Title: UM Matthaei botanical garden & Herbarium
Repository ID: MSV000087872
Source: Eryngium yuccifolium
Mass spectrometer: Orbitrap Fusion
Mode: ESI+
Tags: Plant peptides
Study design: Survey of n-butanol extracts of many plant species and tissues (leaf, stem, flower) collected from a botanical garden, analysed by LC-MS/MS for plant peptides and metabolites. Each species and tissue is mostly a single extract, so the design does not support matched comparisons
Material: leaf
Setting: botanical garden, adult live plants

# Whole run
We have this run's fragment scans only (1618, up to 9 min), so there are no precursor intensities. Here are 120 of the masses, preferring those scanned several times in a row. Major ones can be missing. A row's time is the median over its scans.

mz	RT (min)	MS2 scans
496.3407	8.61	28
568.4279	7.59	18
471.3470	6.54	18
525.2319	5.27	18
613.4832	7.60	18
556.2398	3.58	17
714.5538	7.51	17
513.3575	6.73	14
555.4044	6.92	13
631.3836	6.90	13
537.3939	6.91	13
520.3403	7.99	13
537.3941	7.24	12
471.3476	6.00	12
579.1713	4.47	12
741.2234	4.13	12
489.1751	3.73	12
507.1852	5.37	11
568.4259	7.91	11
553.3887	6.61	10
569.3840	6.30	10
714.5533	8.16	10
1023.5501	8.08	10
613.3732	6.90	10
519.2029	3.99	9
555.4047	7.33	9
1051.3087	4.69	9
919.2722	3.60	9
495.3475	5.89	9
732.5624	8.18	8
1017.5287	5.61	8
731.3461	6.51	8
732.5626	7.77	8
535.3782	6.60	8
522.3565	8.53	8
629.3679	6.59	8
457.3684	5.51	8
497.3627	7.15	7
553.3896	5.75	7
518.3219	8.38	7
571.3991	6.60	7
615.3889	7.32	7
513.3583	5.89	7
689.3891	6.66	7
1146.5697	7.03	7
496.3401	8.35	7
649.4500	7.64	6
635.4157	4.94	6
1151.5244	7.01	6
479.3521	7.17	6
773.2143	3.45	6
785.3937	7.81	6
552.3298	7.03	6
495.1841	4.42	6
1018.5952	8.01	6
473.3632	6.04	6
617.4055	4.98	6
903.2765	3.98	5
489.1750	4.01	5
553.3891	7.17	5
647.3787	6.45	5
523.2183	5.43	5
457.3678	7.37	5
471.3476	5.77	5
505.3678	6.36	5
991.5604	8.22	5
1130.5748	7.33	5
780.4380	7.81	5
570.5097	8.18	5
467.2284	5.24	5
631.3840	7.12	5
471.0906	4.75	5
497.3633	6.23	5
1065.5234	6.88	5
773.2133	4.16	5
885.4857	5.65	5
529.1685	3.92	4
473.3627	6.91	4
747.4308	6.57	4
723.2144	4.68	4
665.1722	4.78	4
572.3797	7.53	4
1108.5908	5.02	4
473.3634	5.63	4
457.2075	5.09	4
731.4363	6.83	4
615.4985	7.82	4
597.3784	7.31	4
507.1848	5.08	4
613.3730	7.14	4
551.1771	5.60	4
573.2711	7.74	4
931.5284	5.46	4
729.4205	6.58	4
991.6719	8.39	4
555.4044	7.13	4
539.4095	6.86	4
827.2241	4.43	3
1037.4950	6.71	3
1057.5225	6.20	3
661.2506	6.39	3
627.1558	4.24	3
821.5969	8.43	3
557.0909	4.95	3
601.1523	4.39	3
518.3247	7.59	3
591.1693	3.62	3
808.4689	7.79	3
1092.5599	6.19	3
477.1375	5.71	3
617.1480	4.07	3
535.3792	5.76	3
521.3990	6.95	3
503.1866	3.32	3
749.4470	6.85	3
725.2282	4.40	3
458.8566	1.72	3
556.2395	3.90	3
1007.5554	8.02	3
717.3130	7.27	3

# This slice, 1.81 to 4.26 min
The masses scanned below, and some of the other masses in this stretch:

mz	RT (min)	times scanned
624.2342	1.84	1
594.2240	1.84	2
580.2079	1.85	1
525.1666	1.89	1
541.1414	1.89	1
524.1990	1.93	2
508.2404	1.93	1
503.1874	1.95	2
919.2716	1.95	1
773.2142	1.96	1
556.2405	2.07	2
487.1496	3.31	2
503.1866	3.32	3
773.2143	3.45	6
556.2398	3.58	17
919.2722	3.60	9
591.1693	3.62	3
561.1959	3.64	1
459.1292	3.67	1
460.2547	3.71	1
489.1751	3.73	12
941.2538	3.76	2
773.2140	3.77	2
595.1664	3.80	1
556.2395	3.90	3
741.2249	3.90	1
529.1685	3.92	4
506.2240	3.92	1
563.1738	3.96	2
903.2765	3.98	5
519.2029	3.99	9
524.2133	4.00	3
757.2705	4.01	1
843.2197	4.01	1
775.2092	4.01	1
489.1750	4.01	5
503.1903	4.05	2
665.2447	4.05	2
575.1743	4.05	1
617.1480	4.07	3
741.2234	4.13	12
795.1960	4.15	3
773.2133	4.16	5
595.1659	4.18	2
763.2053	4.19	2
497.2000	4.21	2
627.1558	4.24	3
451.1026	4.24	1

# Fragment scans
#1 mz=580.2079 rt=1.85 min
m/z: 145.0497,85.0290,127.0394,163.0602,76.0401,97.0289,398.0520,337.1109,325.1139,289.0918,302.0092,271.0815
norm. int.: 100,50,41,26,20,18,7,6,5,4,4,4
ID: Formula candidates: C33H30N3O7+ 0.08. Low-mass fragments fit 127.0394 C6H7O3+, 97.0289 C5H5O2+, 85.0290 C4H5O2+, 76.0401 C2H6NO2+.

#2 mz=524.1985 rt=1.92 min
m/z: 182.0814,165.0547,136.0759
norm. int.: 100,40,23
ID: Formula only (level 4): ion C21H34NO14+; adduct uncertain.
Fragment ions: 165.0547 C9H9O3+; 182.0814 C9H12NO3+

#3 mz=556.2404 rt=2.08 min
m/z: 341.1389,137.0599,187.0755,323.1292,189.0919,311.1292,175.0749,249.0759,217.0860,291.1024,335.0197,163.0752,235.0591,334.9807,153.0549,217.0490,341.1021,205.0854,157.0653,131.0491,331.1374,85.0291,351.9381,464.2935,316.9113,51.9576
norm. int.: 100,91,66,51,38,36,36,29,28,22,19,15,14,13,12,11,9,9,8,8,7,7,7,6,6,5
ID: Composition C26H38NO12+; not identified further. Likely class: Lignan glycosides.
Fragment ions: 85.0291 C4H5O2+; 131.0491 C9H7O+; 137.0599 C8H9O2+; 153.0549 C8H9O3+; 157.0653 C11H9O+; 163.0752 C10H11O2+; 175.0749 C11H11O2+; 187.0755 C12H11O2+; 189.0919 C12H13O2+; 217.0860 C13H13O3+; 249.0759 C13H13O5+; 291.1024 C19H15O3+

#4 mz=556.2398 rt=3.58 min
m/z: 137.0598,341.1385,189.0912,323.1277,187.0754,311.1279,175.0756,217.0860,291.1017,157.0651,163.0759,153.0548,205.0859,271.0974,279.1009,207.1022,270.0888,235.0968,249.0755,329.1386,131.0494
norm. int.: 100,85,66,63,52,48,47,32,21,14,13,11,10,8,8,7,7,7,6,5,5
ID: C26H34O12, [M+NH4]+, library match (level 2). SMILES COc1cc(C(O)C2COC(c3ccc(OC4OC(CO)C(O)C(O)C4O)c(OC)c3)C2CO)ccc1O Regioisomers cannot be ruled out by MS2. (Lignans, neolignans and related compounds / Lignan glycosides).
Fragment ions: 137.0598 C8H9O2+; 153.0548 C8H9O3+; 157.0651 C11H9O+; 163.0759 C10H11O2+; 175.0756 C11H11O2+; 187.0754 C12H11O2+; 189.0912 C12H13O2+; 205.0859 C12H13O3+; 207.1022 C12H15O3+; 217.0860 C13H13O3+; 271.0974 C16H15O4+; 291.1017 C19H15O3+

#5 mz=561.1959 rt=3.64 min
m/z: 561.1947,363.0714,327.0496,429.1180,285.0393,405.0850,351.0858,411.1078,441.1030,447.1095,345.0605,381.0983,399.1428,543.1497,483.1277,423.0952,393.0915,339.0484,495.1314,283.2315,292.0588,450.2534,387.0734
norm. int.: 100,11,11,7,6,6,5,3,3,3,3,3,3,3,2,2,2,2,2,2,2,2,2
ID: Appears at about the same time as scan 4, and together they fit one molecule, C26H34O12, as [M+NH4]+ there and [M+Na]+ here. The ion is then C26H34NaO12+.
Fragment ions: 285.0393 C15H9O6+; 292.0588 C14H12O7+•; 327.0496 C15H12NaO7+; 339.0484 C16H12NaO7+; 345.0605 C17H13O8+; 351.0858 C18H16NaO6+; 363.0714 C17H15O9+ loss of C9H19NaO3; 399.1428 C20H24NaO7+ loss of C6H10O5; 411.1078 C20H20NaO8+ loss of C6H14O4; 429.1180 C20H22NaO9+ loss of C6H12O3; 561.1947 C26H34NaO12+ (precursor)

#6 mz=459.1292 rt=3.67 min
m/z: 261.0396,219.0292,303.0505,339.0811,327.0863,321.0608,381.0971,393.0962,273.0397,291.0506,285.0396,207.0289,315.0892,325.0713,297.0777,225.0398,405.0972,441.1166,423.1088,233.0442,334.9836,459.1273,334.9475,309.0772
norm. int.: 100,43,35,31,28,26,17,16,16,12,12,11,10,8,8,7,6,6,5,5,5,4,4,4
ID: Composition C23H23O10+; not identified further.
Fragment ions: 207.0289 C10H7O5+; 219.0292 C11H7O5+; 225.0398 C10H9O6+; 233.0442 C12H9O5+; 261.0396 C13H9O6+ loss of C10H14O4; 273.0397 C14H9O6+ loss of C9H14O4; 285.0396 C15H9O6+ loss of C8H14O4; 291.0506 C14H11O7+ loss of C9H12O3; 297.0777 C17H13O5+ loss of C6H10O5; 303.0505 C15H11O7+ loss of C8H12O3; 309.0772 C18H13O5+ loss of C5H10O5; 321.0608 C15H13O8+ loss of C8H10O2; 325.0713 C18H13O6+ loss of C5H10O4; 327.0863 C18H15O6+ loss of C5H8O4; 381.0971 C21H17O7+ loss of C2H6O3; 405.0972 C23H17O7+ loss of 3 H2O; 423.1088 C23H19O8+ loss of 2 H2O; 459.1273 C23H23O10+ (precursor)

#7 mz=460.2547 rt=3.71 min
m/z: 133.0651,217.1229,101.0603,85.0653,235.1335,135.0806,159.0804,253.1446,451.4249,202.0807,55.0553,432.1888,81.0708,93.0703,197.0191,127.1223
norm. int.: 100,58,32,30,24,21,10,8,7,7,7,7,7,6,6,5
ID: Formula candidates: C22H38NO9+ 0.82. Top candidate: [M+NH4]+ of C22H34O9. Under C22H38NO9+: peaks explained: 253.1446 C14H21O4+, 235.1335 C14H19O3+, 217.1229 C14H17O2+, 159.0804 C11H11O+, 135.0806 C9H11O+, 133.0651 C9H9O+, 101.0603 C5H9O2+, 93.0703 C7H9+, 85.0653 C5H9O+, 81.0708 C6H9+, 55.0553 C4H7+.

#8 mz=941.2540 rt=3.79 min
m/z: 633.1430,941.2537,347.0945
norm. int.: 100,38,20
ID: Likely formula C39H50O25 ([M+Na]+, ion C39H50NaO25+). Likely class: Flavonoids.
Chance of each structure for C39H50O25 [M+Na]+: COc1c(-c2ccc(O)c(O)c2)oc2cc(OC3OC(COC4OC(C)C(O)C(O)C4OC4OC(CO)C(O)C(O)C4O)C(O)C(O)C3OC3OCC(O)C(O)C3O)cc(O)c2c1=O (20%); CC1OC(Oc2cc(O)c3c(=O)c(OC4OC(COC5OC(CO)C(O)C(O)C5O)C(O)C(O)C4O)c(-c4ccc(O)cc4)oc3c2)C(O)C(OC2OC(CO)C(O)C(O)C2O)C1O (3%); something else (77%)
Fragment ions: 633.1430 C27H30NaO16+; 941.2537 C39H50NaO25+ (precursor)

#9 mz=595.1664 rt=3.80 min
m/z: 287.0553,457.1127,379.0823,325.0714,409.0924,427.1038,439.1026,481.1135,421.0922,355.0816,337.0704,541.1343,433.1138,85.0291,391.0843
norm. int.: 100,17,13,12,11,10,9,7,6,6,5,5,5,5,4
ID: Level 3: C27H30O15 | [M+H]+ | Vicenin 2 or isomer | O=c1cc(-c2ccc(O)cc2)oc2c(C3OC(CO)C(O)C(O)C3O)c(O)c(C3OC(CO)C(O)C(O)C3O)c(O)c12. Belongs to Flavonoids.
Fragment ions: 85.0291 C4H5O2+; 287.0553 C15H11O6+; 325.0714 C18H13O6+; 337.0704 C19H13O6+; 355.0816 C19H15O7+; 427.1038 C22H19O9+ loss of C5H12O6; 457.1127 C23H21O10+ loss of C4H10O5; 481.1135 C25H21O10+; 541.1343 C27H25O12+ loss of 3 H2O

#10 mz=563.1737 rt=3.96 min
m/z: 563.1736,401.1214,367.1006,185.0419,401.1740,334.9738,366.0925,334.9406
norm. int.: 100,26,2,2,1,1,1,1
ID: Composition C25H32NaO13+; not identified further.
Fragment ions: 185.0419 C6H10NaO5+; 367.1006 C15H20NaO9+ loss of C10H12O4; 401.1214 C19H22NaO8+ loss of C6H10O5; 563.1736 C25H32NaO13+ (precursor)

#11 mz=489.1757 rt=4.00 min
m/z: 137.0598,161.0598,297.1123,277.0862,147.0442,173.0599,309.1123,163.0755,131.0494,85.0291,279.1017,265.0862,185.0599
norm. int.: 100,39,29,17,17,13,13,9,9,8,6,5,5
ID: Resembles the [M+H-H2O]+ spectrum of Dehydrodiconiferyl alcohol 4-O-beta-D-glucopyranoside (COc1cc(C2Oc3c(OC)cc(C=CCO)cc3C2CO)ccc1OC1OC(CO)C(O)C(O)C1O, m/z 503.1912); the precursor differs by -CH2. Ion formula C25H29O10+. The formula is firmer than the structure.
Fragment ions: 85.0291 C4H5O2+; 131.0494 C9H7O+; 137.0598 C8H9O2+; 147.0442 C9H7O2+; 161.0598 C10H9O2+; 173.0599 C11H9O2+; 185.0599 C12H9O2+; 265.0862 C17H13O3+; 277.0862 C18H13O3+; 279.1017 C18H15O3+; 297.1123 C18H17O4+ loss of C7H12O6; 309.1123 C19H17O4+ loss of C6H12O6

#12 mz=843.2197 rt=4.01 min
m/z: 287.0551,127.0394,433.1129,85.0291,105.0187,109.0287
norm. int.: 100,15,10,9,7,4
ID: Composition C36H43O23+; not identified further. Likely class: Flavonoids.
Fragment ions: 85.0291 C4H5O2+; 105.0187 C3H5O4+; 109.0287 C6H5O2+; 127.0394 C6H7O3+; 287.0551 C15H11O6+; 433.1129 C21H21O10+

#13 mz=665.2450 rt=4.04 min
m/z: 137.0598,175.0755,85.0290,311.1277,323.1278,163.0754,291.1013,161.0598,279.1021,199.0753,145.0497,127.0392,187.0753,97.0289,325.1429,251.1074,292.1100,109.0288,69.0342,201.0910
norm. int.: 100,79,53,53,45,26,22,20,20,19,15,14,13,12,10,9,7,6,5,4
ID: Composition C32H41O15+; not identified further. Likely class: 2-arylbenzofuran flavonoids.
Fragment ions: 69.0342 C4H5O+; 85.0290 C4H5O2+; 97.0289 C5H5O2+; 109.0288 C6H5O2+; 127.0392 C6H7O3+; 137.0598 C8H9O2+; 145.0497 C6H9O4+; 161.0598 C10H9O2+; 163.0754 C10H11O2+; 175.0755 C11H11O2+; 187.0753 C12H11O2+; 199.0753 C13H11O2+; 201.0910 C13H13O2+; 251.1074 C17H15O2+; 279.1021 C18H15O3+; 311.1277 C19H19O4+; 323.1278 C20H19O4+

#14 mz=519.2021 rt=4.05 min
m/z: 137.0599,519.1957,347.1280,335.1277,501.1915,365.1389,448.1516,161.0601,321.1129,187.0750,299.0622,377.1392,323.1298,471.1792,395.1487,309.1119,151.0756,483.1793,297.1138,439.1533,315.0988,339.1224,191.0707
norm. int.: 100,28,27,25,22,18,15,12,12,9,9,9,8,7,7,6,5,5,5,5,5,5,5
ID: Composition C30H31O8+; not identified further.
Fragment ions: 137.0599 C8H9O2+; 151.0756 C9H11O2+; 161.0601 C10H9O2+; 187.0750 C12H11O2+; 191.0707 C11H11O3+; 297.1138 C18H17O4+; 309.1119 C19H17O4+; 321.1129 C20H17O4+ loss of C10H14O4; 323.1298 C20H19O4+ loss of C10H12O4; 335.1277 C21H19O4+ loss of C9H12O4; 347.1280 C22H19O4+ loss of C8H12O4; 365.1389 C22H21O5+ loss of C8H10O3; 377.1392 C23H21O5+ loss of C7H10O3; 395.1487 C23H23O6+ loss of C7H8O2; 448.1516 C26H24O7+•; 501.1915 C30H29O7+ loss of H2O

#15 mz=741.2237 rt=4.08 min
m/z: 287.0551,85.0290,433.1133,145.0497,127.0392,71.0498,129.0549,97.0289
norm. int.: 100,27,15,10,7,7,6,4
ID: Likely formula C33H40O19 ([M+H]+, ion C33H41O19+). Likely class: Flavonoids.
Chance of each structure for C33H40O19 [M+H]+: Kaempferol-3-Glucoside-2''-Rhamnoside-7-Rhamnoside, CC1OC(Oc2cc(O)c3c(=O)c(OC4OC(CO)C(O)C(O)C4OC4OC(C)C(O)C(O)C4O)c(-c4ccc(O)cc4)oc3c2)C(O)C(O)C1O (16%); CC1OC(Oc2cc(O)c3c(=O)c(OC4OC(C)C(O)C(O)C4OC4OC(CO)C(O)C(O)C4O)c(-c4ccc(O)cc4)oc3c2)C(O)C(O)C1O (10%); CC1OC(Oc2c(-c3ccc(O)cc3)oc3cc(OC4OC(CO)C(O)C(O)C4OC4OC(C)C(O)C(O)C4O)cc(O)c3c2=O)C(O)C(O)C1O (9%); CC1OC(Oc2cc(O)c3c(=O)c(OC4OC(C)C(OC5OC(CO)C(O)C(O)C5O)C(O)C4O)c(-c4ccc(O)cc4)oc3c2)C(O)C(O)C1O (8%); something else (57%)
Fragment ions: 71.0498 C4H7O+; 85.0290 C4H5O2+; 97.0289 C5H5O2+; 127.0392 C6H7O3+; 129.0549 C6H9O3+; 145.0497 C6H9O4+; 287.0551 C15H11O6+; 433.1133 C21H21O10+

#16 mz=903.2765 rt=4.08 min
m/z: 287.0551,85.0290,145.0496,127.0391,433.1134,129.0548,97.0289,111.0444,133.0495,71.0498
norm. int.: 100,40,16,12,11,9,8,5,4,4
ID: Likely formula C39H50O24 ([M+H]+, ion C39H51O24+). Likely class: Flavonoids.
Chance of each structure for C39H50O24 [M+H]+: CC1OC(Oc2c(-c3ccc(O)cc3)oc3cc(OC4OC(C)C(O)C(O)C4OC4OC(CO)C(O)C(O)C4OC4OC(CO)C(O)C(O)C4O)cc(O)c3c2=O)C(O)C(O)C1O (13%); CC1OC(OCC2OC(OC3C(Oc4c(-c5ccc(O)cc5)oc5cc(OC6OC(C)C(O)C(O)C6O)cc(O)c5c4=O)OC(CO)C(O)C3O)C(O)C(O)C2O)C(O)C(O)C1O (8%); CC1OC(OC2C(O)C(C)OC(Oc3cc(O)c4c(=O)c(OC5OC(COC6OC(CO)C(O)C(O)C6O)C(O)C(O)C5O)c(-c5ccc(O)cc5)oc4c3)C2O)C(O)C(O)C1O (7%); CC1OC(Oc2cc(O)c3c(=O)c(OC4OC(C)C(OC5OC(CO)C(O)C(O)C5O)C(O)C4O)c(-c4ccc(O)cc4)oc3c2)C(O)C(O)C1OC1OC(CO)C(O)C(O)C1O (4%); something else (68%)
Fragment ions: 71.0498 C4H7O+; 85.0290 C4H5O2+; 97.0289 C5H5O2+; 111.0444 C6H7O2+; 127.0391 C6H7O3+; 129.0548 C6H9O3+; 133.0495 C5H9O4+; 145.0496 C6H9O4+; 287.0551 C15H11O6+; 433.1134 C21H21O10+

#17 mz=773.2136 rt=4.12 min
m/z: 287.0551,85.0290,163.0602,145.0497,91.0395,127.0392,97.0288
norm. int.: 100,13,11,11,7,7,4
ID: Likely formula C33H40O21 ([M+H]+, ion C33H41O21+). Likely class: Flavonoids.
Chance of each structure for C33H40O21 [M+H]+: Kaempferol 3-sophorotrioside, O=c1c(OC2OC(CO)C(O)C(O)C2OC2OC(CO)C(O)C(O)C2OC2OC(CO)C(O)C(O)C2O)c(-c2ccc(O)cc2)oc2cc(O)cc(O)c12 (13%); something else (87%)
Fragment ions: 85.0290 C4H5O2+; 91.0395 C3H7O3+; 97.0288 C5H5O2+; 127.0392 C6H7O3+; 145.0497 C6H9O4+; 163.0602 C6H11O5+; 287.0551 C15H11O6+

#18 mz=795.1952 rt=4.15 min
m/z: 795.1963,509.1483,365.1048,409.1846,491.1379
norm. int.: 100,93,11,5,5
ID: Elutes with scan 17, and together they fit one molecule, C33H40O21, as [M+H]+ there and [M+Na]+ here. That would make the ion C33H40NaO21+.
Fragment ions: 409.1846 C19H30NaO8+; 491.1379 C18H28NaO14+; 509.1483 C18H30NaO15+; 795.1963 C33H40NaO21+ (precursor)

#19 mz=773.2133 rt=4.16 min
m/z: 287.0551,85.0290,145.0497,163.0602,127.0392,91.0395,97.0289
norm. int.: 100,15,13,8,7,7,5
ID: Likely formula C33H40O21 ([M+H]+, ion C33H41O21+). Likely class: Flavonoids.
Chance of each structure for C33H40O21 [M+H]+: Kaempferol 3-sophorotrioside, O=c1c(OC2OC(CO)C(O)C(O)C2OC2OC(CO)C(O)C(O)C2OC2OC(CO)C(O)C(O)C2O)c(-c2ccc(O)cc2)oc2cc(O)cc(O)c12 (13%); something else (87%)
Fragment ions: 85.0290 C4H5O2+; 91.0395 C3H7O3+; 97.0289 C5H5O2+; 127.0392 C6H7O3+; 145.0497 C6H9O4+; 163.0602 C6H11O5+; 287.0551 C15H11O6+

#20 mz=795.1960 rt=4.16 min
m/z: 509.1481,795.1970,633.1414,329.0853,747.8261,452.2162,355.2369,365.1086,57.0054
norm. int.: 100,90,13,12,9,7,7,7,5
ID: Elutes with scan 17, and together they fit one molecule, C33H40O21, as [M+H]+ there and [M+Na]+ here. The ion is then C33H40NaO21+.
Chance of each structure for C33H40O21 [M+Na]+: O=c1cc(-c2ccc(O)c(O)c2)oc2cc(OC3OC(COC4OC(CO)C(O)C(O)C4O)C(O)C(O)C3OC3OC(CO)C(O)C(O)C3O)cc(O)c12 (in silico) (8%); O=c1c(OC2OC(COC3OC(CO)C(O)C(O)C3O)C(O)C(O)C2OC2OC(CO)C(O)C(O)C2O)c(-c2ccc(O)cc2)oc2cc(O)cc(O)c12 (6%); Kaempferol 3-sophorotrioside, O=c1c(OC2OC(CO)C(O)C(O)C2OC2OC(CO)C(O)C(O)C2OC2OC(CO)C(O)C(O)C2O)c(-c2ccc(O)cc2)oc2cc(O)cc(O)c12 (6%); O=c1c(OC2OC(COC3OC(CO)C(OC4OC(CO)C(O)C(O)C4O)C(O)C3O)C(O)C(O)C2O)c(-c2ccc(O)cc2)oc2cc(O)cc(O)c12 (4%); something else (76%)
Fragment ions: 329.0853 C12H18NaO9+; 365.1086 C14H21O11+; 509.1481 C18H30NaO15+; 795.1970 C33H40NaO21+ (precursor)

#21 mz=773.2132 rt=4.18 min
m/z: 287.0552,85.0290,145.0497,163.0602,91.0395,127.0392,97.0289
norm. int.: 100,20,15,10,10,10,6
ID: Tentatively Quercetin 3-galactoside-7-neohesperidoside, CC1OC(OC2C(Oc3cc(O)c4c(=O)c(OC5OC(CO)C(O)C(O)C5O)c(-c5ccc(O)c(O)c5)oc4c3)OC(CO)C(O)C2O)C(O)C(O)C1O or a related isomer (C33H40O21, [M+H]+). This scan alone may not settle the call.
Fragment ions: 85.0290 C4H5O2+; 91.0395 C3H7O3+; 97.0289 C5H5O2+; 127.0392 C6H7O3+; 145.0497 C6H9O4+; 163.0602 C6H11O5+; 287.0552 C15H11O6+

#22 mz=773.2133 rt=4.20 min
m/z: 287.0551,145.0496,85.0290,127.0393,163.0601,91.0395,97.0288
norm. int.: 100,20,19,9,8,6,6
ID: Likely formula C33H40O21 ([M+H]+, ion C33H41O21+). Likely class: Flavonoids. This scan alone may not settle the call.
Chance of each structure for C33H40O21 [M+H]+: CC1OC(OC2C(Oc3c(-c4ccc(O)c(O)c4)oc4cc(OC5OC(CO)C(O)C(O)C5O)cc(O)c4c3=O)OC(CO)C(O)C2O)C(O)C(O)C1O (6%); CC1OC(OCC2OC(Oc3c(-c4ccc(O)cc4)oc4cc(O)c(OC5OC(CO)C(O)C(O)C5O)c(O)c4c3=O)C(O)C(O)C2O)C(O)C(O)C1O (3%); CC1OC(OCC2OC(Oc3cc(O)c4c(=O)c(OC5OC(CO)C(O)C(O)C5O)c(-c5ccc(O)c(O)c5)oc4c3)C(O)C(O)C2O)C(O)C(O)C1O (3%); something else (88%)
Fragment ions: 85.0290 C4H5O2+; 91.0395 C3H7O3+; 97.0288 C5H5O2+; 127.0393 C6H7O3+; 145.0496 C6H9O4+; 163.0601 C6H11O5+; 287.0551 C15H11O6+

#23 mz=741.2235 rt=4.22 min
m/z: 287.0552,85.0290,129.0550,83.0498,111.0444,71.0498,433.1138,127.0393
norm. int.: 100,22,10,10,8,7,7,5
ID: Likely formula C33H40O19 ([M+H]+, ion C33H41O19+). Likely class: Flavonoids.
Chance of each structure for C33H40O19 [M+H]+: Kaempferol-3-Glucoside-2''-Rhamnoside-7-Rhamnoside, CC1OC(Oc2cc(O)c3c(=O)c(OC4OC(CO)C(O)C(O)C4OC4OC(C)C(O)C(O)C4O)c(-c4ccc(O)cc4)oc3c2)C(O)C(O)C1O (16%); CC1OC(Oc2cc(O)c3c(=O)c(OC4OC(C)C(O)C(O)C4OC4OC(CO)C(O)C(O)C4O)c(-c4ccc(O)cc4)oc3c2)C(O)C(O)C1O (10%); CC1OC(Oc2c(-c3ccc(O)cc3)oc3cc(OC4OC(CO)C(O)C(O)C4OC4OC(C)C(O)C(O)C4O)cc(O)c3c2=O)C(O)C(O)C1O (9%); CC1OC(Oc2cc(O)c3c(=O)c(OC4OC(C)C(OC5OC(CO)C(O)C(O)C5O)C(O)C4O)c(-c4ccc(O)cc4)oc3c2)C(O)C(O)C1O (8%); something else (57%)
Fragment ions: 71.0498 C4H7O+; 83.0498 C5H7O+; 85.0290 C4H5O2+; 111.0444 C6H7O2+; 127.0393 C6H7O3+; 129.0550 C6H9O3+; 287.0552 C15H11O6+; 433.1138 C21H21O10+

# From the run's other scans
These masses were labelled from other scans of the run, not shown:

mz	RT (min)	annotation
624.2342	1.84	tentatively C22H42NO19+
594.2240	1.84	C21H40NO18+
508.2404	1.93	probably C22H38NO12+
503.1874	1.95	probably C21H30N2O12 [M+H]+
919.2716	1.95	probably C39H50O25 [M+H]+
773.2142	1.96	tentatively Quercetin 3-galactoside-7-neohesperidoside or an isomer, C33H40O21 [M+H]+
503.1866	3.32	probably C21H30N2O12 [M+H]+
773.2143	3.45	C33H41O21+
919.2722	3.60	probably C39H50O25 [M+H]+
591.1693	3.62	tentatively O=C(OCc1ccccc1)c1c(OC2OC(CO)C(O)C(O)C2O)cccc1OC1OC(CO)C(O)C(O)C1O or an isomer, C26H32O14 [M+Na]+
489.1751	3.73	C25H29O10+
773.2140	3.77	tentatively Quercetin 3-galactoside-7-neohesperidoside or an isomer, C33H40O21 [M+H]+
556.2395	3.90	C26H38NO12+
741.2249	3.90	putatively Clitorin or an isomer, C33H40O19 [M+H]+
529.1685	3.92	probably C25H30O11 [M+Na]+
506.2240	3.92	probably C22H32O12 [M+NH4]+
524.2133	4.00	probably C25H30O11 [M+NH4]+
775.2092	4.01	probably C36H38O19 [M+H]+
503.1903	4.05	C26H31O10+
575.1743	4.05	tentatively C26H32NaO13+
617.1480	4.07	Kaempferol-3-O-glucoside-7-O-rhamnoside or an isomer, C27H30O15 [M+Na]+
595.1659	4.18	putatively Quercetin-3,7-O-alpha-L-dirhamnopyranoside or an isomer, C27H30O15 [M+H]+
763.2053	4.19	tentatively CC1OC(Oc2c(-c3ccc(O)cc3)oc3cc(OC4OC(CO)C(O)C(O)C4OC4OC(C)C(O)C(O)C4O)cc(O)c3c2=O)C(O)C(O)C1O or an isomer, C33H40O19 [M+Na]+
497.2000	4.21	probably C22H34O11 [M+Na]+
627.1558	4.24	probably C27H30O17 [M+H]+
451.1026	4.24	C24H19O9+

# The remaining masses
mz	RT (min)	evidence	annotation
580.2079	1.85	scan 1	unknown
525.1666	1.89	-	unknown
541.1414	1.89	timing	probably [M+K]+ of the molecule that gives 503.1874 (C21H30N2O12)
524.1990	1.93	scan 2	C21H34NO14+
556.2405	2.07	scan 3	C26H38NO12+
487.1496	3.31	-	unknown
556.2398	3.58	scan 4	putatively COc1cc(C(O)C2COC(c3ccc(OC4OC(CO)C(O)C(O)C4O)c(OC)c3)C2CO)ccc1O or an isomer, C26H34O12 [M+NH4]+
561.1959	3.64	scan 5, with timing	probably [M+Na]+ of the molecule that gives 556.2398 (C26H34O12)
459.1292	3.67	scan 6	C23H23O10+
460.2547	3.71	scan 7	unknown
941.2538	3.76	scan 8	probably C39H50O25 [M+Na]+
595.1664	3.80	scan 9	tentatively Vicenin 2 or an isomer, C27H30O15 [M+H]+
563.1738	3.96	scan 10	C25H32NaO13+
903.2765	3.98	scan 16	probably C39H50O24 [M+H]+
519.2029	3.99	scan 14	C30H31O8+
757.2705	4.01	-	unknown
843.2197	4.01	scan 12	C36H43O23+
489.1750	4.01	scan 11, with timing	probably [M+H-H2O]+ of the molecule that gives 524.2133 (C25H30O11)
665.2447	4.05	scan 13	C32H41O15+
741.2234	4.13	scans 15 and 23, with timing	probably [M+H]+ of the molecule that gives 763.2053 (C33H40O19)
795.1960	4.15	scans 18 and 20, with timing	probably [M+Na]+ of the molecule that gives 773.2133 (tentatively Quercetin 3-galactoside-7-neohesperidoside or an isomer)
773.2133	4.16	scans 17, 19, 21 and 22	tentatively Quercetin 3-galactoside-7-neohesperidoside or an isomer, C33H40O21 [M+H]+

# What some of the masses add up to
- At 1.95 min, 2 masses probably come from one molecule, C21H30N2O12: 503.1874 [M+H]+ and 541.1414 [M+K]+.
- At 3.58 min, 2 masses probably come from one molecule, putatively COc1cc(C(O)C2COC(c3ccc(OC4OC(CO)C(O)C(O)C4O)c(OC)c3)C2CO)ccc1O or an isomer (C26H34O12): 556.2398 [M+NH4]+ and 561.1959 [M+Na]+.
- At 4.00 min, 2 masses probably come from one molecule, C25H30O11: 524.2133 [M+NH4]+ and 489.1750 [M+H-H2O]+.
- At 4.16 min, 2 masses probably come from one molecule, tentatively Quercetin 3-galactoside-7-neohesperidoside or an isomer (C33H40O21): 773.2133 [M+H]+ and 795.1960 [M+Na]+.
- At 4.19 min, 2 masses probably come from one molecule, tentatively CC1OC(Oc2c(-c3ccc(O)cc3)oc3cc(OC4OC(CO)C(O)C(O)C4OC4OC(C)C(O)C(O)C4O)cc(O)c3c2=O)C(O)C(O)C1O or an isomer (C33H40O19): 763.2053 [M+Na]+ and 741.2234 [M+H]+.